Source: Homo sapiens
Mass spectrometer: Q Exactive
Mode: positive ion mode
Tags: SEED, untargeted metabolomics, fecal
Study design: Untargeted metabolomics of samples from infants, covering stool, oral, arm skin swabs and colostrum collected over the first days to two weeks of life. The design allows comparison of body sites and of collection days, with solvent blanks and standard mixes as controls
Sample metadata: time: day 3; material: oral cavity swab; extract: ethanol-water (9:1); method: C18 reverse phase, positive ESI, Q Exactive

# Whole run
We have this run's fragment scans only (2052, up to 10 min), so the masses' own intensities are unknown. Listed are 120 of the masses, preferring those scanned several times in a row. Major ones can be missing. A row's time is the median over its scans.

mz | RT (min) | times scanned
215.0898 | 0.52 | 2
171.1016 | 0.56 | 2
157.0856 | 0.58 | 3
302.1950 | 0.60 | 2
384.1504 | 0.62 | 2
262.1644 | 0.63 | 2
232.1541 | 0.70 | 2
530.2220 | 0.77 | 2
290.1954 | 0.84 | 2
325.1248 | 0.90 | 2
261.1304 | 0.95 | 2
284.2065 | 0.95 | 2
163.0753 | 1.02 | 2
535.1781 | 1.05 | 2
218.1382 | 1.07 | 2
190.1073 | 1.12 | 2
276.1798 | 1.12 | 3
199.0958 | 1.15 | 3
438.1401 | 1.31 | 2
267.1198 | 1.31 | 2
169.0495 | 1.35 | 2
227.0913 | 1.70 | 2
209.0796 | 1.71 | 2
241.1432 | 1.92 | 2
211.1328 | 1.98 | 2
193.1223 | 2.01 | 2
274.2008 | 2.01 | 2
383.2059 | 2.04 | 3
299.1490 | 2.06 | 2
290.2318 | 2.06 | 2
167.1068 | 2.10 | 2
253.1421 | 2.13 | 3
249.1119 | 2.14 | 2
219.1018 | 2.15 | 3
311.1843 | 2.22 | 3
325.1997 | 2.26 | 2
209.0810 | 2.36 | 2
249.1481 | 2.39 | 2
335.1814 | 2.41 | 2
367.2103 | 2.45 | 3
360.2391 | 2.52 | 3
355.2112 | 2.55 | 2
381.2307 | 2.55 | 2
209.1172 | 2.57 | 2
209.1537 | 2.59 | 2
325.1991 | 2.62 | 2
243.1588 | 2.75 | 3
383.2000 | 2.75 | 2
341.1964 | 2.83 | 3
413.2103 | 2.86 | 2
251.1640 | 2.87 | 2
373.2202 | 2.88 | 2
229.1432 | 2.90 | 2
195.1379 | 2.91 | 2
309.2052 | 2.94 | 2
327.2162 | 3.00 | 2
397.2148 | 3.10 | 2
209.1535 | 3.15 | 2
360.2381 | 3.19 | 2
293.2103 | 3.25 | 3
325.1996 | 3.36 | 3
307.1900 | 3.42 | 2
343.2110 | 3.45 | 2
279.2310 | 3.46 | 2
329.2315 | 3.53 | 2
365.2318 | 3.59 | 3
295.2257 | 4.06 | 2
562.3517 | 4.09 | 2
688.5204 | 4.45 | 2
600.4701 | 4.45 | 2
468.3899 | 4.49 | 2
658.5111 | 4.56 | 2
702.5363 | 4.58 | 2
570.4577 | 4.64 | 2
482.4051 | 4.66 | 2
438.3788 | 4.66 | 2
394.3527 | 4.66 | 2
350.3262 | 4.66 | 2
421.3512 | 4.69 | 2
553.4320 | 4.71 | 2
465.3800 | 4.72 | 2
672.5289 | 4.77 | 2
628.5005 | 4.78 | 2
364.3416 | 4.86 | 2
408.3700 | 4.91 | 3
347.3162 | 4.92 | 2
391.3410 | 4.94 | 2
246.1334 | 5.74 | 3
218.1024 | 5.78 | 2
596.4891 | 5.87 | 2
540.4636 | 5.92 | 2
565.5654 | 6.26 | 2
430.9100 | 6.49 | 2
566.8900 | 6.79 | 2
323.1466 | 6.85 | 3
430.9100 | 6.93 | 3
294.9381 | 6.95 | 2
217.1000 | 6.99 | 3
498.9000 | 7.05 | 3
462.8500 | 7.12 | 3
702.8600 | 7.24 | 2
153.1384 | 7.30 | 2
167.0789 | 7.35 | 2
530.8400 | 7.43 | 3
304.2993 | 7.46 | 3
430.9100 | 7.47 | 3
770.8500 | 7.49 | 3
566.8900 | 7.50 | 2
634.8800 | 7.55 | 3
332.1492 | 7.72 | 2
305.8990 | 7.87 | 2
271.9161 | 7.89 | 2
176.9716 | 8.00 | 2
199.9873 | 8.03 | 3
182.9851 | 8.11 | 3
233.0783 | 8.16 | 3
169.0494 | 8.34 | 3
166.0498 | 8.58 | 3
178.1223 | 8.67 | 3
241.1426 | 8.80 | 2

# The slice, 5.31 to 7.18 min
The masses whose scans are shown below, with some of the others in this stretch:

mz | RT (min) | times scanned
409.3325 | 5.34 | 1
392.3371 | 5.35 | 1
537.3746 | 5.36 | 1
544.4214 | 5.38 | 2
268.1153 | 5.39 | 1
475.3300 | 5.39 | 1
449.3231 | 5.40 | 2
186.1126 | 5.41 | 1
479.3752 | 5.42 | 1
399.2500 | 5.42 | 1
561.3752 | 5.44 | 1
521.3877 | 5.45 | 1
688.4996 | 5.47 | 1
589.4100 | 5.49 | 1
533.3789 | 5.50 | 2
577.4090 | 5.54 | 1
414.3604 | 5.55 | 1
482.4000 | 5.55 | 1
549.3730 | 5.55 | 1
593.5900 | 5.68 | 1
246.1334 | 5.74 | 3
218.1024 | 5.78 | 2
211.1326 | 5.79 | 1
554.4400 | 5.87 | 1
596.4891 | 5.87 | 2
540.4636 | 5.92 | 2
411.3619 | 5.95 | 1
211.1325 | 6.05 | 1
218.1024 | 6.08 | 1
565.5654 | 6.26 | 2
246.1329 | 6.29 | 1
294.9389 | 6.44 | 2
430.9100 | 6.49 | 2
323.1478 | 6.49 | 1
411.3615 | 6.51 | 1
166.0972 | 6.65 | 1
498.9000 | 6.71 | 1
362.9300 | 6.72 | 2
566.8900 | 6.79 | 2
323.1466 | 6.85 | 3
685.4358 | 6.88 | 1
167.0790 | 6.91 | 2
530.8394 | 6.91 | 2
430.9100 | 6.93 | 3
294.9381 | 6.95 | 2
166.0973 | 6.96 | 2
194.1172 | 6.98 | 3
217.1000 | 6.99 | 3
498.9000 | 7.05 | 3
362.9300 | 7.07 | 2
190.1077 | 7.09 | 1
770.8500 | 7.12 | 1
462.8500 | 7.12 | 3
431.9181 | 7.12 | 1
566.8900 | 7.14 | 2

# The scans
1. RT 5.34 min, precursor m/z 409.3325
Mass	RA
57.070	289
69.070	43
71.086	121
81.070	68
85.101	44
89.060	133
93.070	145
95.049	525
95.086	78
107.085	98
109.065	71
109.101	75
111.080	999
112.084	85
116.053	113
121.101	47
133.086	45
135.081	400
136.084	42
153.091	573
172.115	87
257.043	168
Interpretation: Ion C25H45O4+, likely [M+H]+ of C25H44O4; structure open. Estimated probability 0.76.
Assigned peaks:
- 153.091 C9H13O2+
- 111.080 C7H11O+
- 109.101 C8H13+
- 109.065 C7H9O+
- 107.085 C8H11+
- 95.086 C7H11+
- 95.049 C6H7O+
- 93.070 C7H9+
- 85.101 C6H13+
- 81.070 C6H9+
- 71.086 C5H11+
- 69.070 C5H9+
- 57.070 C4H9+

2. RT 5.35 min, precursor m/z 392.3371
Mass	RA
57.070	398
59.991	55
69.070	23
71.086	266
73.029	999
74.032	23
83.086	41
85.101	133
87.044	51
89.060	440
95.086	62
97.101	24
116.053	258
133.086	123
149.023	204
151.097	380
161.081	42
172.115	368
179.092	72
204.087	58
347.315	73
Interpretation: Ion C21H46NO5+, likely [M+NH4]+ of C21H42O5; structure open. Estimated probability 0.76.
Assigned peaks:
- 347.315 C20H43O4+ loss of CH3NO
- 179.092 C7H15O5+
- 161.081 C7H13O4+
- 151.097 C6H15O4+
- 95.086 C7H11+
- 87.044 C4H7O2+
- 85.101 C6H13+
- 83.086 C6H11+
- 73.029 C3H5O2+
- 71.086 C5H11+
- 57.070 C4H9+
Chance of each structure for C21H42O5 [M+NH4]+:
- CCCCCCCCCCCCCCOCCOCCOCCOC=O (in silico) (0.17)
- other (0.83)

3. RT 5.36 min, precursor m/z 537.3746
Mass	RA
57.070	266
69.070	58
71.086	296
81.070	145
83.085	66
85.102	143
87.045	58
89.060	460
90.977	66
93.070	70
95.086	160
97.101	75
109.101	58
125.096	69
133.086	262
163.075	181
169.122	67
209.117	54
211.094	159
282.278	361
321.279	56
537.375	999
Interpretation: Ion C29H54NaO7+, likely [M+Na]+ of C29H54O7; structure open. Estimated probability 0.88. Class: Glycerolipids.
Assigned peaks:
- 537.375 C29H54NaO7+ precursor
- 211.094 C9H16NaO4+
- 209.117 C12H17O3+
- 169.122 C10H17O2+
- 163.075 C10H11O2+
- 109.101 C8H13+
- 97.101 C7H13+
- 95.086 C7H11+
- 93.070 C7H9+
- 87.045 C4H7O2+
- 85.102 C6H13+
- 83.085 C6H11+
- 81.070 C6H9+
- 71.086 C5H11+
- 69.070 C5H9+
- 57.070 C4H9+

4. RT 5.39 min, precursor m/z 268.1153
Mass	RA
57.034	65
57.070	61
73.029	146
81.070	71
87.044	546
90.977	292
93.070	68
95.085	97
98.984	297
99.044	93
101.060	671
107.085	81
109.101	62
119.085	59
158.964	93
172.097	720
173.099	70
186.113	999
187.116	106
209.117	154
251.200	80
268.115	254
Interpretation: Ion C11H19NNaO5+, likely [M+Na]+ of C11H19NO5; structure open. Estimated probability 0.80. Class: Carboxylic acids and derivatives. Another ion of the same compound would help confirm this.
Assigned peaks:
- 268.115 C11H19NNaO5+ precursor
- 186.113 C9H16NO3+ loss of C2H3NaO2
- 172.097 C8H14NO3+ loss of C3H5NaO2
- 119.085 C9H11+
- 109.101 C8H13+
- 107.085 C8H11+
- 101.060 C5H9O2+
- 99.044 C5H7O2+
- 95.085 C7H11+
- 93.070 C7H9+
- 87.044 C4H7O2+
- 81.070 C6H9+
- 73.029 C3H5O2+
- 57.070 C4H9+
- 57.034 C3H5O+

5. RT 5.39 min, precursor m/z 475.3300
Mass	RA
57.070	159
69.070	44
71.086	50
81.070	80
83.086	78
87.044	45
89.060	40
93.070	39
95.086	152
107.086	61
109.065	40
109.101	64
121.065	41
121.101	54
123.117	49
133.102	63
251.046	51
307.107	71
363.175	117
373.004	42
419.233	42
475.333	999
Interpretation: Fragments with one fitting formula: 123.117 C9H15+, 109.101 C8H13+, 107.086 C8H11+, 95.086 C7H11+, 93.070 C7H9+, 89.060 C4H9O2+, 87.044 C4H7O2+, 83.086 C6H11+, 81.070 C6H9+, 71.086 C5H11+, 69.070 C5H9+, 57.070 C4H9+. Possible markers: 89.060 (polyethylene glycol unit).

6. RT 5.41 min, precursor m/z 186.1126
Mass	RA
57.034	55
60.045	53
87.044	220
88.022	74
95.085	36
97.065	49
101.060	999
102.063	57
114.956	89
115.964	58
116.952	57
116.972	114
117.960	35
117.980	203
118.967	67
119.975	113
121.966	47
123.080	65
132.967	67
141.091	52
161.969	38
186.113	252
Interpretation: Best ion formula, uncertain: C9H16NO3+. Estimated probability 0.63.
Assigned peaks:
- 186.113 C9H16NO3+ precursor
- 141.091 C8H13O2+ loss of CH3NO
- 101.060 C5H9O2+ loss of C4H7NO
- 97.065 C6H9O+ loss of C3H7NO2
- 87.044 C4H7O2+ loss of C5H9NO
- 60.045 C2H6NO+
- 57.034 C3H5O+

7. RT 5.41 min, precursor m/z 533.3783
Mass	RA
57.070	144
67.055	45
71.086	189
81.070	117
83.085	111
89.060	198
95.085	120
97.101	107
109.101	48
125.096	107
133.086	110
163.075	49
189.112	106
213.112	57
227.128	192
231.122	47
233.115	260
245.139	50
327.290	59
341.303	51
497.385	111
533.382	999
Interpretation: Ion C30H54NaO6+, likely [M+Na]+ of C30H54O6; structure open. This scan alone may not settle the call. Estimated probability 0.83.
Assigned peaks:
- 533.382 C30H54NaO6+ precursor
- 341.303 C21H41O3+
- 327.290 C20H39O3+
- 245.139 C12H21O5+
- 233.115 C12H18NaO3+
- 227.128 C12H19O4+
- 213.112 C11H17O4+
- 189.112 C9H17O4+
- 163.075 C10H11O2+
- 109.101 C8H13+
- 97.101 C7H13+
- 95.085 C7H11+
- 83.085 C6H11+
- 81.070 C6H9+
- 71.086 C5H11+
- 67.055 C5H7+
- 57.070 C4H9+

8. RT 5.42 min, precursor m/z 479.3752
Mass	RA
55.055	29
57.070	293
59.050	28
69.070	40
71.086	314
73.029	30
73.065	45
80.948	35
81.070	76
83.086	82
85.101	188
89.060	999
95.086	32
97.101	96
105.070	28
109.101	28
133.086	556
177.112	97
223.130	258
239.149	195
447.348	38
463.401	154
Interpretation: Best ion formula, uncertain: C27H52NaO5+. This scan alone may not settle the call. Estimated probability 0.68.
Assigned peaks:
- 223.130 C11H20NaO3+
- 97.101 C7H13+
- 85.101 C6H13+
- 83.086 C6H11+
- 81.070 C6H9+
- 73.065 C4H9O+
- 71.086 C5H11+
- 69.070 C5H9+
- 57.070 C4H9+

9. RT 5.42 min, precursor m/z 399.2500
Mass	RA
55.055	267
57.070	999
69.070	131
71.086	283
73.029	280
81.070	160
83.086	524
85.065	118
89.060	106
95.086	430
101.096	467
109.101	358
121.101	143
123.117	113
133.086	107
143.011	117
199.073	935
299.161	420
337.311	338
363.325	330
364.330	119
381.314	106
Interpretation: [M+H]+ of C18H39O7P, probably Tri(butoxyethyl)phosphate, CCCCOCCOP(=O)(OCCOCCCC)OCCOCCCC. Estimated probability 0.83.
Assigned peaks:
- 299.161 C12H28O6P+
- 199.073 C6H16O5P+
- 143.011 C2H8O5P+
- 123.117 C9H15+
- 109.101 C8H13+
- 101.096 C6H13O+
- 95.086 C7H11+
- 89.060 C4H9O2+
- 85.065 C5H9O+
- 83.086 C6H11+
- 81.070 C6H9+
- 73.029 C3H5O2+
- 71.086 C5H11+
- 69.070 C5H9+
- 57.070 C4H9+
- 55.055 C4H7+
Chance of each structure for C18H39O7P [M+H]+:
- Tri(butoxyethyl)phosphate, CCCCOCCOP(=O)(OCCOCCCC)OCCOCCCC (0.83)
- other (0.17)

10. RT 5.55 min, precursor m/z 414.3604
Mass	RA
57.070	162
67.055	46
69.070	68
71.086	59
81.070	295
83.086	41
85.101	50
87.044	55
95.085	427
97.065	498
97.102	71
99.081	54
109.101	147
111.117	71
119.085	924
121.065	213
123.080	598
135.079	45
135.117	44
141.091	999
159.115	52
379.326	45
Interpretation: Ion C24H48NO4+, likely [M+NH4]+ of C24H44O4; structure open. Estimated probability 0.97.
Assigned peaks:
- 141.091 C8H13O2+
- 135.117 C10H15+
- 121.065 C8H9O+
- 119.085 C9H11+
- 111.117 C8H15+
- 109.101 C8H13+
- 99.081 C6H11O+
- 97.102 C7H13+
- 97.065 C6H9O+
- 95.085 C7H11+
- 87.044 C4H7O2+
- 85.101 C6H13+
- 83.086 C6H11+
- 81.070 C6H9+
- 71.086 C5H11+
- 69.070 C5H9+
- 67.055 C5H7+
- 57.070 C4H9+

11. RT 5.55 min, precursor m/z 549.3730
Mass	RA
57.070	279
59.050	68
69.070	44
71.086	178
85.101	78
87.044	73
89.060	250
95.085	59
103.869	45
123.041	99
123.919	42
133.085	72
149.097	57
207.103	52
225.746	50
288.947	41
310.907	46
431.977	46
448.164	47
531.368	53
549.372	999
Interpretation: Ion C30H54NaO7+, likely [M+Na]+ of C30H54O7; structure open. Another ion of the same compound would help confirm this. Estimated probability 0.91.
Assigned peaks:
- 549.372 C30H54NaO7+ precursor
- 531.368 C30H52NaO6+ loss of H2O
- 207.103 C12H15O3+
- 123.041 C5H8NaO2+
- 95.085 C7H11+
- 87.044 C4H7O2+
- 85.101 C6H13+
- 71.086 C5H11+
- 69.070 C5H9+
- 59.050 C3H7O+
- 57.070 C4H9+

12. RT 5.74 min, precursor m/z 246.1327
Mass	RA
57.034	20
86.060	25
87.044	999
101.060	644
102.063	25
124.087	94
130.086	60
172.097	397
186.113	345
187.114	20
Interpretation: Ion C11H20NO5+, likely [M+H]+ of C11H19NO5; structure open. Estimated probability 0.92. Class: Carboxylic acids and derivatives.
Assigned peaks:
- 186.113 C9H16NO3+ loss of C2H4O2
- 172.097 C8H14NO3+ loss of C3H6O2
- 130.086 C6H12NO2+
- 101.060 C5H9O2+
- 87.044 C4H7O2+
Chance of each structure for C11H19NO5 [M+H]+:
- CCC(=O)OCCN(CCOC(C)=O)C(C)=O (in silico) (0.14)
- CCC(=O)N(CCOC(C)=O)CCOC(C)=O (in silico) (0.05)
- other (0.81)

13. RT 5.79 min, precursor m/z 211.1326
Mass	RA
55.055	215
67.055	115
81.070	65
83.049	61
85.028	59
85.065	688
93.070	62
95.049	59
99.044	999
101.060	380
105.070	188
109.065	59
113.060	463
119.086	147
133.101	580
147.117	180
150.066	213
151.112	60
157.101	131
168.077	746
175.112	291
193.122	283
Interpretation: Composition C12H19O3+; not identified further. Estimated probability 1.00.
Assigned peaks:
- 193.122 C12H17O2+ loss of H2O
- 175.112 C12H15O+ loss of 2 H2O
- 157.101 C12H13+ loss of 3 H2O
- 151.112 C10H15O+ loss of C2H4O2
- 147.117 C11H15+ loss of CH2O2 + H2O
- 119.086 C9H11+ loss of C3H8O3
- 113.060 C6H9O2+ loss of C6H10O
- 109.065 C7H9O+
- 105.070 C8H9+
- 101.060 C5H9O2+
- 99.044 C5H7O2+
- 95.049 C6H7O+
- 93.070 C7H9+
- 85.065 C5H9O+
- 85.028 C4H5O2+
- 83.049 C5H7O+
- 81.070 C6H9+
- 67.055 C5H7+
- 55.055 C4H7+

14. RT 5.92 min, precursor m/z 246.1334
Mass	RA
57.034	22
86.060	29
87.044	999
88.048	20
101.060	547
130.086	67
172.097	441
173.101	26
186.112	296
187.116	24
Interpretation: Ion C11H20NO5+, likely [M+H]+ of C11H19NO5; structure open. Estimated probability 0.91. Class: Carboxylic acids and derivatives.
Assigned peaks:
- 186.112 C9H16NO3+ loss of C2H4O2
- 172.097 C8H14NO3+ loss of C3H6O2
- 130.086 C6H12NO2+
- 101.060 C5H9O2+
- 87.044 C4H7O2+
Chance of each structure for C11H19NO5 [M+H]+:
- CCC(=O)OCCN(CCOC(C)=O)C(C)=O (in silico) (0.14)
- CCC(=O)N(CCOC(C)=O)CCOC(C)=O (in silico) (0.05)
- other (0.81)

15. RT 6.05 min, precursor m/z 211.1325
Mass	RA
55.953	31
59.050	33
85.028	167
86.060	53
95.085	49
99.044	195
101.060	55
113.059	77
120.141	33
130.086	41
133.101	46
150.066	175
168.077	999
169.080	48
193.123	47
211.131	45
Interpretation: Composition C12H19O3+; not identified further. Estimated probability 0.93.
Assigned peaks:
- 211.131 C12H19O3+ precursor
- 193.123 C12H17O2+ loss of H2O
- 113.059 C6H9O2+ loss of C6H10O
- 101.060 C5H9O2+
- 99.044 C5H7O2+
- 95.085 C7H11+
- 85.028 C4H5O2+

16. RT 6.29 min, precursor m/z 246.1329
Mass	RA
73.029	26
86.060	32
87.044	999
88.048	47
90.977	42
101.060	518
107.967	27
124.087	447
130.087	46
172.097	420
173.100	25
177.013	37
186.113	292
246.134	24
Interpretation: Ion C11H20NO5+, likely [M+H]+ of C11H19NO5; structure open. Estimated probability 0.92. Class: Carboxylic acids and derivatives.
Assigned peaks:
- 246.134 C11H20NO5+ precursor
- 186.113 C9H16NO3+ loss of C2H4O2
- 172.097 C8H14NO3+ loss of C3H6O2
- 130.087 C6H12NO2+
- 101.060 C5H9O2+
- 87.044 C4H7O2+
Chance of each structure for C11H19NO5 [M+H]+:
- CCC(=O)OCCN(CCOC(C)=O)C(C)=O (in silico) (0.14)
- CCC(=O)N(CCOC(C)=O)CCOC(C)=O (in silico) (0.05)
- other (0.81)

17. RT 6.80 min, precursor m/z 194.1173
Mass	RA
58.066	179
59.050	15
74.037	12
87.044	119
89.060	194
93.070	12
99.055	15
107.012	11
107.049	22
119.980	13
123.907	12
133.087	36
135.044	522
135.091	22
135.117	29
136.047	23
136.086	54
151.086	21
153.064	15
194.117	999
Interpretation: Composition C11H16NO2+; not identified further. Estimated probability 1.00.
Assigned peaks:
- 194.117 C11H16NO2+ precursor
- 135.117 C10H15+ loss of CHNO2
- 135.044 C8H7O2+ loss of C3H9N
- 107.049 C7H7O+ loss of C4H9NO
- 87.044 C4H7O2+
- 58.066 C3H8N+
Chance of each structure for C11H16NO2 [M]+:
- (4-carboxyphenyl)methyl-trimethylazanium, C[N+](C)(C)Cc1ccc(C(=O)O)cc1 (0.35)
- other (0.65)

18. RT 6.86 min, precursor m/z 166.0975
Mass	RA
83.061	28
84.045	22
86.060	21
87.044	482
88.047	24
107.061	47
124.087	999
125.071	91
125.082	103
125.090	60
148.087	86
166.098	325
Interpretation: Ion C8H12N3O+, likely [M+H]+ of C8H11N3O; structure open. Estimated probability 0.97.
Assigned peaks:
- 166.098 C8H12N3O+ precursor
- 148.087 C8H10N3+ loss of H2O
- 125.071 C6H9N2O+ loss of C2H3N
- 124.087 C6H10N3+ loss of C2H2O
- 107.061 C6H7N2+ loss of C2H5NO
Chance of each structure for C8H11N3O [M+H]+:
- N-(2,5-dimethylpyrimidin-4-yl)acetamide, CC(=O)Nc1nc(C)ncc1C (in silico) (0.07)
- N-(4,6-dimethylpyrimidin-2-yl)acetamide, CC(=O)Nc1nc(C)cc(C)n1 (0.05)
- other (0.88)

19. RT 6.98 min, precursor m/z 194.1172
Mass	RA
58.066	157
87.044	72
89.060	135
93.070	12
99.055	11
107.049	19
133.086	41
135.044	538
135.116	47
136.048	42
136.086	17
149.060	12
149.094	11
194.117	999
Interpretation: Composition C11H16NO2+; not identified further. Estimated probability 1.00.
Assigned peaks:
- 194.117 C11H16NO2+ precursor
- 135.116 C10H15+ loss of CHNO2
- 135.044 C8H7O2+ loss of C3H9N
- 87.044 C4H7O2+
- 58.066 C3H8N+
Chance of each structure for C11H16NO2 [M]+:
- (4-carboxyphenyl)methyl-trimethylazanium, C[N+](C)(C)Cc1ccc(C(=O)O)cc1 (0.15)
- other (0.85)

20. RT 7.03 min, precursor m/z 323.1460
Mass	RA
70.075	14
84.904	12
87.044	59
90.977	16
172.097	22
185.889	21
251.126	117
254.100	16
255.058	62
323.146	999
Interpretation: Ion C15H24NaO6+, likely [M+Na]+ of C15H24O6; structure open. Another ion of the same compound would help confirm this. Estimated probability 0.91.
Assigned peaks:
- 323.146 C15H24NaO6+ precursor
- 87.044 C4H7O2+

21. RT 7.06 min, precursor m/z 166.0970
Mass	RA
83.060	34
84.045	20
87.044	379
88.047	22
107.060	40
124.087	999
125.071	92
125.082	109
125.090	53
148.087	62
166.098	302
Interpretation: Ion C8H12N3O+, likely [M+H]+ of C8H11N3O; structure open. Estimated probability 0.97.
Assigned peaks:
- 166.098 C8H12N3O+ precursor
- 148.087 C8H10N3+ loss of H2O
- 125.071 C6H9N2O+ loss of C2H3N
- 124.087 C6H10N3+ loss of C2H2O
- 107.060 C6H7N2+ loss of C2H5NO
Chance of each structure for C8H11N3O [M+H]+:
- N-(2,5-dimethylpyrimidin-4-yl)acetamide, CC(=O)Nc1nc(C)ncc1C (in silico) (0.07)
- N-(4,6-dimethylpyrimidin-2-yl)acetamide, CC(=O)Nc1nc(C)cc(C)n1 (0.05)
- other (0.88)

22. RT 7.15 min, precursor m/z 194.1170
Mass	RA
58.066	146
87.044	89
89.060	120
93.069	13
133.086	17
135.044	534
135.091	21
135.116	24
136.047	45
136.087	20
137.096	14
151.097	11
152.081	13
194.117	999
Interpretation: Composition C11H16NO2+; not identified further. Estimated probability 1.00.
Assigned peaks:
- 194.117 C11H16NO2+ precursor
- 135.116 C10H15+ loss of CHNO2
- 135.044 C8H7O2+ loss of C3H9N
- 87.044 C4H7O2+
- 58.066 C3H8N+
Chance of each structure for C11H16NO2 [M]+:
- (4-carboxyphenyl)methyl-trimethylazanium, C[N+](C)(C)Cc1ccc(C(=O)O)cc1 (0.36)
- other (0.64)

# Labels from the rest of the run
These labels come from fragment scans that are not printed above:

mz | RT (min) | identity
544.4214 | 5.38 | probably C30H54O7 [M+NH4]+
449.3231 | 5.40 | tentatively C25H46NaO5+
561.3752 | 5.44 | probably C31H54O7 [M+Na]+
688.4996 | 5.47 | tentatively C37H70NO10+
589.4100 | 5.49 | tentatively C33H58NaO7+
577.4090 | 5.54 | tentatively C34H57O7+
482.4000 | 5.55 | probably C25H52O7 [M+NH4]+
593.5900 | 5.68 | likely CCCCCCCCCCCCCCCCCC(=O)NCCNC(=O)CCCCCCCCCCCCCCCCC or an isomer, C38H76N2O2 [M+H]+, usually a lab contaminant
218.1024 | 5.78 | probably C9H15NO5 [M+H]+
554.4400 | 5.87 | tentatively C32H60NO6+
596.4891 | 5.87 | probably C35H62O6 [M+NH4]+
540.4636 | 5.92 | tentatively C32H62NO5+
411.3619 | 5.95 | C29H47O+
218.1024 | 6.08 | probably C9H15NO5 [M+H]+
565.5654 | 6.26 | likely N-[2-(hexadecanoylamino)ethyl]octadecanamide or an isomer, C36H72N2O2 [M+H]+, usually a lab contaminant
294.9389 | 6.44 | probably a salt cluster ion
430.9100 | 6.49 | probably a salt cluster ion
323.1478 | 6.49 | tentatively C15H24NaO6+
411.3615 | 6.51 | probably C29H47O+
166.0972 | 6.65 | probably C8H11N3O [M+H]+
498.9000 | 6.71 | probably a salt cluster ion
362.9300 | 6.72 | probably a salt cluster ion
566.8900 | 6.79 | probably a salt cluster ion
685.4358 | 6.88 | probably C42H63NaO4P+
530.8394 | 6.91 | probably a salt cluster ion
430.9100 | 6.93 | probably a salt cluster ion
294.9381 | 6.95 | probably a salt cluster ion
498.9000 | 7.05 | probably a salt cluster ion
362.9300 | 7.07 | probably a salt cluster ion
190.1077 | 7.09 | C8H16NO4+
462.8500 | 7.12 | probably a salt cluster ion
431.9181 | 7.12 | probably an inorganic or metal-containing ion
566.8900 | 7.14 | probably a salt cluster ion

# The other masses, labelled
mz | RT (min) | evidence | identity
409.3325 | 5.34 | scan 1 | probably C25H44O4 [M+H]+
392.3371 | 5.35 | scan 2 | probably C21H42O5 [M+NH4]+
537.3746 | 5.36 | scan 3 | probably C29H54O7 [M+Na]+
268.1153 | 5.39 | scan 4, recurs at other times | probably C11H19NO5 [M+Na]+ (perhaps background, or a peak's tail)
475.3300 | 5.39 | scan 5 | not assigned
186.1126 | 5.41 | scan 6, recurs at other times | tentatively C9H16NO3+ (perhaps background, or a peak's tail)
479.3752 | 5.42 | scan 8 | tentatively C27H52NaO5+
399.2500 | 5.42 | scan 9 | likely Tri(butoxyethyl)phosphate, C18H39O7P [M+H]+, usually a lab contaminant
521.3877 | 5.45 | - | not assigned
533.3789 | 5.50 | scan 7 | probably C30H54O6 [M+Na]+
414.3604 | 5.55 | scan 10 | probably C24H44O4 [M+NH4]+
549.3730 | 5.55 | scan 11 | probably C30H54O7 [M+Na]+
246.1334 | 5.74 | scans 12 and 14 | probably C11H19NO5 [M+H]+
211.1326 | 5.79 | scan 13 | C12H19O3+
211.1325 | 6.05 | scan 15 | C12H19O3+
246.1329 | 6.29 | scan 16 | probably C11H19NO5 [M+H]+
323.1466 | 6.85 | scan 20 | probably C15H24O6 [M+Na]+
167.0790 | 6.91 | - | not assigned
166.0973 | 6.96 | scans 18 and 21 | probably C8H11N3O [M+H]+
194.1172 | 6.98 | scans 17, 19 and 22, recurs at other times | C11H16NO2+ (perhaps background, or a peak's tail)
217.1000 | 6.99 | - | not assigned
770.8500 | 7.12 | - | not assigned